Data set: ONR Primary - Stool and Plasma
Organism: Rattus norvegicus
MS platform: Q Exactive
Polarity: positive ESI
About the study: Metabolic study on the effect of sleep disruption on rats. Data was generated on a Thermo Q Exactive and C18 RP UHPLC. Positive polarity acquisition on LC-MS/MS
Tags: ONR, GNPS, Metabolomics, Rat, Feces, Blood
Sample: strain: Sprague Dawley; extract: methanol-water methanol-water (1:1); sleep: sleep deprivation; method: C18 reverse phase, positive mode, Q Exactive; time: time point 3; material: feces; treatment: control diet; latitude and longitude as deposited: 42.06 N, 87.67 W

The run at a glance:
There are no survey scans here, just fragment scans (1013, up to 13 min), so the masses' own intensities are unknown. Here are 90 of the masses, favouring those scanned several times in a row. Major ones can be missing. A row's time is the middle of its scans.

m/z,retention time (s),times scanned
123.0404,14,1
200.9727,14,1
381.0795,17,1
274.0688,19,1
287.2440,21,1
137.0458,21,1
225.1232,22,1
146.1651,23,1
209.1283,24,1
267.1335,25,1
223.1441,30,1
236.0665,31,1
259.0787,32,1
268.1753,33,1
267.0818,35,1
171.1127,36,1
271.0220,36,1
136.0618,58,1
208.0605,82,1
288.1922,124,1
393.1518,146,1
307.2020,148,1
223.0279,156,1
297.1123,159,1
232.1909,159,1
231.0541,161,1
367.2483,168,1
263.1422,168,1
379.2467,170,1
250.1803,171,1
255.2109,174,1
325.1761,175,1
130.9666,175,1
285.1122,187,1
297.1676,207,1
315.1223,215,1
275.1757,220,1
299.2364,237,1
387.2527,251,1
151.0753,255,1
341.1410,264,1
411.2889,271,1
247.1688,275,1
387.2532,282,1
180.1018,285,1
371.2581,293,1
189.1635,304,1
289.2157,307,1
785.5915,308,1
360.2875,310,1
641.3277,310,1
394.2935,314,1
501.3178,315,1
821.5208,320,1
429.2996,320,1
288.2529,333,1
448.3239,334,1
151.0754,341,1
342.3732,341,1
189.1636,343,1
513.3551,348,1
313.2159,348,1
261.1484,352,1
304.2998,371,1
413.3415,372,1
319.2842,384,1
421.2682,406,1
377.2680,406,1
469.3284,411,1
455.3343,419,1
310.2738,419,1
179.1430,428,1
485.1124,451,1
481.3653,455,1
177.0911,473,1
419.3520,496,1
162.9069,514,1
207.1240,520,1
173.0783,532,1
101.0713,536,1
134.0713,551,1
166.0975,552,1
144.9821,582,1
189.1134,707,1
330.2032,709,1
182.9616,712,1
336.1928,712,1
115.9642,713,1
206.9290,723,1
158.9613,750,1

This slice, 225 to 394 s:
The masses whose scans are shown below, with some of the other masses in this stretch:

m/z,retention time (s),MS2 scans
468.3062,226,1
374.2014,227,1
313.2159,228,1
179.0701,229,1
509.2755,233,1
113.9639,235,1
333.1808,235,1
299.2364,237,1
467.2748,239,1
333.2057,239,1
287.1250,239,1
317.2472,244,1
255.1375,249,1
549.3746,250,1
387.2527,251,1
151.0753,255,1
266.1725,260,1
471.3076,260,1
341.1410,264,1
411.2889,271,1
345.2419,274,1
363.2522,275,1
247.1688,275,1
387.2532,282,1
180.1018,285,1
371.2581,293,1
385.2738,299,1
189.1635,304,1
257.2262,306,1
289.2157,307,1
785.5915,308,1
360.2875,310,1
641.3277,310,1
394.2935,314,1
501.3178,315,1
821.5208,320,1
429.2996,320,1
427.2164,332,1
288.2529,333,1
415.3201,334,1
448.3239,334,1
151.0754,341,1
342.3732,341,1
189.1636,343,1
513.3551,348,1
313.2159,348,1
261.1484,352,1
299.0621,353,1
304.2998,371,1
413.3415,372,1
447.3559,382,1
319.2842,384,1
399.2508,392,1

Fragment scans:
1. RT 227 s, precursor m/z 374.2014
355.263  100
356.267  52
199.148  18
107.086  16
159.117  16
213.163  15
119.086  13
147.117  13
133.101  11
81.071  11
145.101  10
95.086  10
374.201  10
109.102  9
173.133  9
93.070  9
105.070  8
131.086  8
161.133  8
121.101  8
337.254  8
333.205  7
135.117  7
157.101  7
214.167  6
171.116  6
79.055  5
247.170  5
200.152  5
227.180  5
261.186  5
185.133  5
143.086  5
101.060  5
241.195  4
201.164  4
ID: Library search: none. No confident formula. Fragments with one fitting formula: 173.133 C13H17+, 161.133 C12H17+, 159.117 C12H15+, 157.101 C12H13+, 147.117 C11H15+, 145.101 C11H13+, 135.117 C10H15+, 133.101 C10H13+, 131.086 C10H11+, 121.101 C9H13+, 119.086 C9H11+, 109.102 C8H13+, 107.086 C8H11+, 105.070 C8H9+, 95.086 C7H11+, 93.070 C7H9+, 81.071 C6H9+, 79.055 C6H7+.

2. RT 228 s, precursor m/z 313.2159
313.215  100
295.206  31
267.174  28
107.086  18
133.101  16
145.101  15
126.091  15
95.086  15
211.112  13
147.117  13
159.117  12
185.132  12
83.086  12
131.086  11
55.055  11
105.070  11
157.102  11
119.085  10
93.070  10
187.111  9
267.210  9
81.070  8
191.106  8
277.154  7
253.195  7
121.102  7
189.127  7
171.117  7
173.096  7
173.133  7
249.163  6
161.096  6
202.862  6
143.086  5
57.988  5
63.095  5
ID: C21H29O2+; most likely C21H32O4 as [M+H-2H2O]+. No structure assigned.
Fragment ions: 55.055 C4H7+ | 81.070 C6H9+ | 83.086 C6H11+ | 93.070 C7H9+ | 95.086 C7H11+ | 105.070 C8H9+ | 107.086 C8H11+ | 119.085 C9H11+ | 121.102 C9H13+ | 131.086 C10H11+ | 133.101 C10H13+ | 143.086 C11H11+ | 145.101 C11H13+ | 147.117 C11H15+ | 157.102 C12H13+ | 159.117 C12H15+ | 161.096 C11H13O+ | 171.117 C13H15+ | 173.096 C12H13O+ | 173.133 C13H17+ | 189.127 C13H17O+ | 191.106 C12H15O2+ | 211.112 C15H15O+ | 253.195 C19H25+ (C2H4O2 lost) | 267.174 C19H23O+ (C2H6O lost) | 295.206 C21H27O+ (H2O lost) | 313.215 C21H29O2+ (precursor)
Possible structures (probability): CC(=O)C1(O)CCC2C3CCC4CC(O)CCC4(C)C3C(=O)CC21C as [M+H-2H2O]+, p=18% | Alfadolone, CC12CC(=O)C3C(CCC4CC(O)CCC43C)C1CCC2C(=O)CO as [M+H-2H2O]+, p=15% | CC=C(C)C1C(C)=CC2C(O)CCC(C)C2C1=CC=CCC(=O)O as [M+H-H2O]+, p=6% | 11alpha,12alpha-Epoxy-5beta-pregnane-3,20-dione, CC(=O)C1CCC2C3CCC4CC(=O)CCC4(C)C3C3OC3C12C as [M+H-H2O]+, p=4% | not listed, p=57%

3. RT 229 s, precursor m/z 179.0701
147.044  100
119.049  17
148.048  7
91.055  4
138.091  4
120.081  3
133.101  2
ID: Likely Methyl 4-hydroxycinnamate, COC(=O)C=Cc1ccc(O)cc1 or a close isomer (C10H10O3, [M+H]+). Likely class: Cinnamic acids and derivatives.
Fragment ions: 91.055 C7H7+ (C3H4O3 lost) | 119.049 C8H7O+ (C2H4O2 lost) | 147.044 C9H7O2+ (CH4O lost)
Possible structures for C10H10O3 [M+H]+ (probability): Methyl 4-hydroxycinnamate, COC(=O)C=Cc1ccc(O)cc1, p=41% | methyl (2E)-3-(3-hydroxyphenyl)acrylate, COC(=O)C=Cc1cccc(O)c1, p=4% | not listed, p=55%

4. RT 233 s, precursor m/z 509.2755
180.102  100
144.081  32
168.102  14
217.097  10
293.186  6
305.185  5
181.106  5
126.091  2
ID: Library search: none. Tentative formulas, best first: C28H37N4O5+, score 0.21. Fragments with one fitting formula: 144.081 C10H10N+.

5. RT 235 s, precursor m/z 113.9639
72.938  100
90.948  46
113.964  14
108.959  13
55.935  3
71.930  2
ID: Reads as iron adduct ion (FeC2H4NO+).

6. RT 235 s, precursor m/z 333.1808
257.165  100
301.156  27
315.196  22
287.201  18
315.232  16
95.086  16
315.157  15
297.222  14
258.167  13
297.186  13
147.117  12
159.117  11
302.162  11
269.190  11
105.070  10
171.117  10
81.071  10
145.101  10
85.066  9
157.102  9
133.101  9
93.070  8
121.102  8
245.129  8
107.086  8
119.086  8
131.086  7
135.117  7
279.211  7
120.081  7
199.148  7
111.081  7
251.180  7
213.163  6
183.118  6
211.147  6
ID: Tentative composition C18H25N2O4+.
Fragment ions: 81.071 C6H9+ | 85.066 C5H9O+ | 93.070 C7H9+ | 95.086 C7H11+ | 105.070 C8H9+ | 107.086 C8H11+ | 111.081 C7H11O+ | 119.086 C9H11+ | 120.081 C8H10N+ | 121.102 C9H13+ | 131.086 C10H11+ | 133.101 C10H13+ | 135.117 C10H15+ | 145.101 C11H13+ | 147.117 C11H15+ | 157.102 C12H13+ | 159.117 C12H15+ | 171.117 C13H15+ | 183.118 C14H15+ | 199.148 C15H19+ | 245.129 C14H17N2O2+ (C4H8O2 lost) | 257.165 C16H21N2O+ (C2H4O3 lost) | 301.156 C17H21N2O3+ (CH4O lost) | 302.162 C17H22N2O3+•

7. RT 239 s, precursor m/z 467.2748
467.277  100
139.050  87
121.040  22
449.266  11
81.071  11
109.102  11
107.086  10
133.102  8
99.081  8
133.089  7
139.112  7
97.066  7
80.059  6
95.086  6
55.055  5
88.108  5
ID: Tentative composition C24H39N2O7+. A better scan would help confirm this.
Fragment ions: 55.055 C4H7+ | 81.071 C6H9+ | 95.086 C7H11+ | 97.066 C6H9O+ | 99.081 C6H11O+ | 107.086 C8H11+ | 109.102 C8H13+ | 121.040 C6H5N2O+ | 133.102 C10H13+ | 139.050 C6H7N2O2+ | 139.112 C9H15O+ | 449.266 C24H37N2O6+ (H2O lost) | 467.277 C24H39N2O7+ (precursor)

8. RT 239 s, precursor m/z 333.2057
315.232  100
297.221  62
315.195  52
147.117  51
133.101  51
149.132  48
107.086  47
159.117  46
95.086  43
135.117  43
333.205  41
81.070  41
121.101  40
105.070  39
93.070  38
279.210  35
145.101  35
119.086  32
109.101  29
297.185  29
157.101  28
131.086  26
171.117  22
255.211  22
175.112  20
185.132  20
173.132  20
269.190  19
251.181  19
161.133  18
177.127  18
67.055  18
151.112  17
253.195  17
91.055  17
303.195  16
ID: Tentative composition C20H29O4+.
Fragment ions: 67.055 C5H7+ | 81.070 C6H9+ | 91.055 C7H7+ | 93.070 C7H9+ | 95.086 C7H11+ | 105.070 C8H9+ | 107.086 C8H11+ | 109.101 C8H13+ | 119.086 C9H11+ | 121.101 C9H13+ | 131.086 C10H11+ | 133.101 C10H13+ | 135.117 C10H15+ | 145.101 C11H13+ | 147.117 C11H15+ | 149.132 C11H17+ | 151.112 C10H15O+ | 157.101 C12H13+ | 159.117 C12H15+ | 161.133 C12H17+ | 171.117 C13H15+ | 173.132 C13H17+ | 175.112 C12H15O+ | 177.127 C12H17O+ | 185.132 C14H17+ | 251.181 C19H23+ | 253.195 C19H25+ (CH4O4 lost) | 255.211 C19H27+ (CH2O4 lost) | 269.190 C19H25O+ (CH2O2 + H2O lost) | 297.185 C20H25O2+ (2 H2O lost) | 303.195 C19H27O3+ (CH2O lost) | 315.195 C20H27O3+ (H2O lost) | 333.205 C20H29O4+ (precursor)

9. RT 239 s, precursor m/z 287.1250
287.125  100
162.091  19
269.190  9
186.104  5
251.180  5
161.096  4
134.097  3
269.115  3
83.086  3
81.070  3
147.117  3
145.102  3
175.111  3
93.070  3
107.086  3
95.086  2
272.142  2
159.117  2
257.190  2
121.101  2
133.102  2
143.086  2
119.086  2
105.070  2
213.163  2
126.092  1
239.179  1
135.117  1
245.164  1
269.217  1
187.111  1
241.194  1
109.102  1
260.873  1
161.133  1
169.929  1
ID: C15H20NaO4+; most likely C15H20O4 as [M+Na]+. No structure assigned.

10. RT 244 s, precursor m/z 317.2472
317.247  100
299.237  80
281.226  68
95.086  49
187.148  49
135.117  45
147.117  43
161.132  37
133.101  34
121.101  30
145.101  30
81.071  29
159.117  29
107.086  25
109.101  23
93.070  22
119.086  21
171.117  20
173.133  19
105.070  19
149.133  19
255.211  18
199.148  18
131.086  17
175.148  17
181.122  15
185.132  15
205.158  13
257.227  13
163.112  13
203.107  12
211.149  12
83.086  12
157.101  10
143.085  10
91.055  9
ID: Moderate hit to pregnenolone, OC1CCC2(C)C(=CCC3C2CCC2(C)C(C(C)=O)CCC32)C1; C21H32O2 as [M+H]+. The formula is firmer than the structure. Compound class: Lipids and lipid-like molecules / Steroids and steroid derivatives.
Fragment ions: 81.071 C6H9+ | 91.055 C7H7+ | 93.070 C7H9+ | 95.086 C7H11+ | 105.070 C8H9+ | 107.086 C8H11+ | 109.101 C8H13+ | 119.086 C9H11+ | 121.101 C9H13+ | 131.086 C10H11+ | 133.101 C10H13+ | 135.117 C10H15+ | 143.085 C11H11+ | 145.101 C11H13+ | 147.117 C11H15+ | 149.133 C11H17+ | 157.101 C12H13+ | 159.117 C12H15+ | 161.132 C12H17+ | 171.117 C13H15+ | 173.133 C13H17+ | 175.148 C13H19+ | 185.132 C14H17+ | 187.148 C14H19+ | 199.148 C15H19+ | 255.211 C19H27+ (C2H6O2 lost) | 281.226 C21H29+ (2 H2O lost) | 299.237 C21H31O+ (H2O lost) | 317.247 C21H33O2+ (precursor)

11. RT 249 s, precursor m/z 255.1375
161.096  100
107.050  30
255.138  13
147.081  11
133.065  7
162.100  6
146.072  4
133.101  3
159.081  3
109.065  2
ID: Ion formula C17H19O2+; adduct and structure open.
Fragment ions: 107.050 C7H7O+ | 133.065 C9H9O+ | 147.081 C10H11O+ | 161.096 C11H13O+ (C6H6O lost) | 255.138 C17H19O2+ (precursor)

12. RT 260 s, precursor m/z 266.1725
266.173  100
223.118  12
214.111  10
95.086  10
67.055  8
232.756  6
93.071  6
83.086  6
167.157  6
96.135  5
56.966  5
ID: C13H25NNaO3+; most likely C13H25NO3 as [M+Na]+. No structure assigned. Another ion of the same compound would help confirm this.
Fragment ions: 67.055 C5H7+ | 83.086 C6H11+ | 93.071 C7H9+ | 95.086 C7H11+ | 266.173 C13H25NNaO3+ (precursor)

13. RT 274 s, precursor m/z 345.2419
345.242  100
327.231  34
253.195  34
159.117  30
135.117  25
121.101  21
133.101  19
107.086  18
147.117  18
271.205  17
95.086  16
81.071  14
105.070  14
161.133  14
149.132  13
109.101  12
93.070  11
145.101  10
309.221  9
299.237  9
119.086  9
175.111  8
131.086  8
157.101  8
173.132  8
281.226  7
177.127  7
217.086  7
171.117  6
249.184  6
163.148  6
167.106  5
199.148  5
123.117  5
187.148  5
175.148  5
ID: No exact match. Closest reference: ChenoDeoxyCholic acid, CC(CCC(=O)O)C1CCC2C3C(O)CC4CC(O)CCC4(C)C3CCC12C ([M+H-H2O]+ 375.2894), shifted by -30.0470 (-C2H6). That gives C22H33O3+. The formula is firmer than the structure.
Fragment ions: 81.071 C6H9+ | 93.070 C7H9+ | 95.086 C7H11+ | 105.070 C8H9+ | 107.086 C8H11+ | 109.101 C8H13+ | 119.086 C9H11+ | 121.101 C9H13+ | 123.117 C9H15+ | 131.086 C10H11+ | 133.101 C10H13+ | 135.117 C10H15+ | 145.101 C11H13+ | 147.117 C11H15+ | 149.132 C11H17+ | 157.101 C12H13+ | 159.117 C12H15+ | 161.133 C12H17+ | 163.148 C12H19+ | 171.117 C13H15+ | 173.132 C13H17+ | 175.111 C12H15O+ | 175.148 C13H19+ | 177.127 C12H17O+ | 199.148 C15H19+ | 309.221 C22H29O+ (2 H2O lost) | 327.231 C22H31O2+ (H2O lost) | 345.242 C22H33O3+ (precursor)

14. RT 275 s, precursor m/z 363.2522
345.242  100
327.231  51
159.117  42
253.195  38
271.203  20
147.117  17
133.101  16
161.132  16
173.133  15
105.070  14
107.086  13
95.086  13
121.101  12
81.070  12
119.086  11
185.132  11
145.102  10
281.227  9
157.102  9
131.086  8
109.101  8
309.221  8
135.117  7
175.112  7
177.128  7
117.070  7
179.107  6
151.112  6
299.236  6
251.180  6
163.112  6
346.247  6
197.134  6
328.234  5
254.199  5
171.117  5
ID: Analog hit: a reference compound | COC(=O)CCC(C)C1CCC2C3CC(=O)C4CC(O)CCC4(C)C3CCC12C | [M+H]+ | delta -42.0470 | -C3H6. Ion C22H35O4+, neutral C22H34O4. The formula is firmer than the structure.
Fragment ions: 81.070 C6H9+ | 95.086 C7H11+ | 105.070 C8H9+ | 107.086 C8H11+ | 109.101 C8H13+ | 117.070 C9H9+ | 119.086 C9H11+ | 121.101 C9H13+ | 131.086 C10H11+ | 133.101 C10H13+ | 135.117 C10H15+ | 145.102 C11H13+ | 147.117 C11H15+ | 151.112 C10H15O+ | 157.102 C12H13+ | 159.117 C12H15+ | 161.132 C12H17+ | 163.112 C11H15O+ | 171.117 C13H15+ | 173.133 C13H17+ | 175.112 C12H15O+ | 177.128 C12H17O+ | 185.132 C14H17+ | 327.231 C22H31O2+ (2 H2O lost) | 345.242 C22H33O3+ (H2O lost)

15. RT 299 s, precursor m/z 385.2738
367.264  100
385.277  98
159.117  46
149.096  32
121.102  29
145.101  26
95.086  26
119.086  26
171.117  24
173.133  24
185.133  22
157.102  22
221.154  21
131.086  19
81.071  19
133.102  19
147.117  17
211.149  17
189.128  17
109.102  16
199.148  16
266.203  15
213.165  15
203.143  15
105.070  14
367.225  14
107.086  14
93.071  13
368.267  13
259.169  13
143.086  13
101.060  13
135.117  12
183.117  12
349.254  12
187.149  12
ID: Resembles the [M+H-2H2O]+ spectrum of 1,3,12-Trihydroxycholan-24-oic acid (CC(CCC(=O)O)C1CCC2C3CCC4CC(O)CC(O)C4(C)C3CC(O)C12C, m/z 373.2737); the precursor differs by +C. That gives C25H37O3+. The formula is firmer than the structure.
Fragment ions: 95.086 C7H11+ | 105.070 C8H9+ | 107.086 C8H11+ | 119.086 C9H11+ | 121.102 C9H13+ | 131.086 C10H11+ | 133.102 C10H13+ | 135.117 C10H15+ | 143.086 C11H11+ | 145.101 C11H13+ | 147.117 C11H15+ | 157.102 C12H13+ | 159.117 C12H15+ | 171.117 C13H15+ | 173.133 C13H17+ | 183.117 C14H15+ | 185.133 C14H17+ | 187.149 C14H19+ | 189.128 C13H17O+ | 199.148 C15H19+ | 203.143 C14H19O+ | 211.149 C16H19+ | 213.165 C16H21+ | 221.154 C14H21O2+ | 259.169 C17H23O2+ | 349.254 C25H33O+ (2 H2O lost) | 367.264 C25H35O2+ (H2O lost) | 385.277 C25H37O3+ (precursor)

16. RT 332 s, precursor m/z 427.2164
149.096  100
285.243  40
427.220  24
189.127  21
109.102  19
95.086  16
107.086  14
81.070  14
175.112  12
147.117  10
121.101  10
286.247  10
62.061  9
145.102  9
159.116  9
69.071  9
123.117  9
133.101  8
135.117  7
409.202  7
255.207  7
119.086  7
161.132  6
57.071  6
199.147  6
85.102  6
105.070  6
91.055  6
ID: Formula only (level 4): C18H34O11, [M+H]+.
Fragment ions: 57.071 C4H9+ | 69.071 C5H9+ | 81.070 C6H9+ | 85.102 C6H13+ | 91.055 C7H7+ | 95.086 C7H11+ | 105.070 C8H9+ | 107.086 C8H11+ | 109.102 C8H13+ | 119.086 C9H11+ | 121.101 C9H13+ | 123.117 C9H15+ | 133.101 C10H13+ | 135.117 C10H15+ | 145.102 C11H13+ | 147.117 C11H15+ | 149.096 C10H13O+ | 159.116 C12H15+ | 161.132 C12H17+ | 175.112 C12H15O+ | 189.127 C13H17O+ | 427.220 C18H35O11+ (precursor)

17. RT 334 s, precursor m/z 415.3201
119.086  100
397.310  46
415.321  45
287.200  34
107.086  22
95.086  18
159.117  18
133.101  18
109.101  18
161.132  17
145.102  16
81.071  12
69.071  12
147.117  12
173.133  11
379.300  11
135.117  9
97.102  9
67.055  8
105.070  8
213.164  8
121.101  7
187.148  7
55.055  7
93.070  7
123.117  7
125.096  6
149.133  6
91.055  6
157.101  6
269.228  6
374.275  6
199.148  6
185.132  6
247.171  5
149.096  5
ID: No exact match. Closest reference: Asiatic Acid, CC1CCC2(C(=O)O)CCC3(C)C(=CCC4C5(C)CC(O)C(O)C(C)(CO)C5CCC43C)C2C1C ([M+H-H2O]+ 471.3469), shifted by -56.0262 (-C3H4O). That gives C27H43O3+. Treat the relationship as a lead only.
Fragment ions: 55.055 C4H7+ | 67.055 C5H7+ | 69.071 C5H9+ | 81.071 C6H9+ | 91.055 C7H7+ | 93.070 C7H9+ | 95.086 C7H11+ | 105.070 C8H9+ | 107.086 C8H11+ | 109.101 C8H13+ | 119.086 C9H11+ | 121.101 C9H13+ | 125.096 C8H13O+ | 133.101 C10H13+ | 135.117 C10H15+ | 145.102 C11H13+ | 147.117 C11H15+ | 149.133 C11H17+ | 157.101 C12H13+ | 159.117 C12H15+ | 161.132 C12H17+ | 173.133 C13H17+ | 187.148 C14H19+ | 199.148 C15H19+ | 213.164 C16H21+ | 247.171 C16H23O2+ | 379.300 C27H39O+ (2 H2O lost) | 397.310 C27H41O2+ (H2O lost) | 415.321 C27H43O3+ (precursor)

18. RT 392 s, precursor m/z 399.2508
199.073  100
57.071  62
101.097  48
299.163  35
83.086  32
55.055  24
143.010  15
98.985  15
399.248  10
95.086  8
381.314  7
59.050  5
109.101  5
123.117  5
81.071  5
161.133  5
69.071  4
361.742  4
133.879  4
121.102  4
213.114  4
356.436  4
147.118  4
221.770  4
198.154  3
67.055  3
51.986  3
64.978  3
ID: Ion formula C18H40O7P+; adduct and structure open. Likely class: Organic phosphoric acids and derivatives.
Fragment ions: 55.055 C4H7+ | 57.071 C4H9+ | 59.050 C3H7O+ | 69.071 C5H9+ | 81.071 C6H9+ | 83.086 C6H11+ | 95.086 C7H11+ | 98.985 H4O4P+ | 101.097 C6H13O+ | 109.101 C8H13+ | 121.102 C9H13+ | 123.117 C9H15+ | 143.010 C2H8O5P+ | 161.133 C12H17+ | 199.073 C6H16O5P+ | 299.163 C12H28O6P+ | 399.248 C18H40O7P+ (precursor)

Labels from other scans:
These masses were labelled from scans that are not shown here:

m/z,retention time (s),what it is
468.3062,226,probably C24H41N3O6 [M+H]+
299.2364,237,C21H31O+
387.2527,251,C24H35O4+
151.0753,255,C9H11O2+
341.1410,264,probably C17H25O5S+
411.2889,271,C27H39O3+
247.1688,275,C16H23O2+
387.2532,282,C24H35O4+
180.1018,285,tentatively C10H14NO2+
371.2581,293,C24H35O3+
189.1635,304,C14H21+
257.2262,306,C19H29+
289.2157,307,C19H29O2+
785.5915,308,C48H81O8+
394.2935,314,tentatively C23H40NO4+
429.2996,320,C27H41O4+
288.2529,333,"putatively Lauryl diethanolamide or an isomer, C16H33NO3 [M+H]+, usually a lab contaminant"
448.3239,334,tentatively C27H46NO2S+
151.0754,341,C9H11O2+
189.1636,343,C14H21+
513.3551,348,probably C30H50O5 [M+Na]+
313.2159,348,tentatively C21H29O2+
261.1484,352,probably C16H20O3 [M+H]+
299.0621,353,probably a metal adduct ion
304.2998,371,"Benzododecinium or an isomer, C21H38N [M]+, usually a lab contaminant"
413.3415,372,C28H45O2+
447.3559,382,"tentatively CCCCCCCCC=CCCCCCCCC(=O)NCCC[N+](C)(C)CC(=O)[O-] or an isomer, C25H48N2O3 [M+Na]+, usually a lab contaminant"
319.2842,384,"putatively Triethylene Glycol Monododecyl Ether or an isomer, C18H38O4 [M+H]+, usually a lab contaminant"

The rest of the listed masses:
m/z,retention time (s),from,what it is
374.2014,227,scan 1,no label
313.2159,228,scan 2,probably C21H32O4 [M+H-2H2O]+
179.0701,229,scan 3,"likely Methyl 4-hydroxycinnamate or an isomer, C10H10O3 [M+H]+"
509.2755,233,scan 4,no label
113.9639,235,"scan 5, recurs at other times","probably an iron adduct ion (perhaps background, or a peak's tail)"
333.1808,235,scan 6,tentatively C18H25N2O4+
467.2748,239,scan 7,tentatively C24H39N2O7+
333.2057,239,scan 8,tentatively C20H29O4+
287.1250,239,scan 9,probably C15H20O4 [M+Na]+
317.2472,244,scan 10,"tentatively pregnenolone or an isomer, C21H32O2 [M+H]+"
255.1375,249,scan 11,C17H19O2+
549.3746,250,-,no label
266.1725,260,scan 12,probably C13H25NO3 [M+Na]+
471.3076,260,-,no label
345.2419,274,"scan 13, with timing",probably [M+H-H2O]+ of the molecule that gives 363.2522 (C22H34O4)
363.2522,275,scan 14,probably C22H34O4 [M+H]+
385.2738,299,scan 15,C25H37O3+
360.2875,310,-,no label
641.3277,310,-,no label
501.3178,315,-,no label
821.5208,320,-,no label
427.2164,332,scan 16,probably C18H34O11 [M+H]+
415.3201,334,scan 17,C27H43O3+
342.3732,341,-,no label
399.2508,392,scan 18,C18H40O7P+

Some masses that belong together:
- At 275 s, 2 masses probably come from one molecule, C22H34O4: 363.2522 [M+H]+ and 345.2419 [M+H-H2O]+.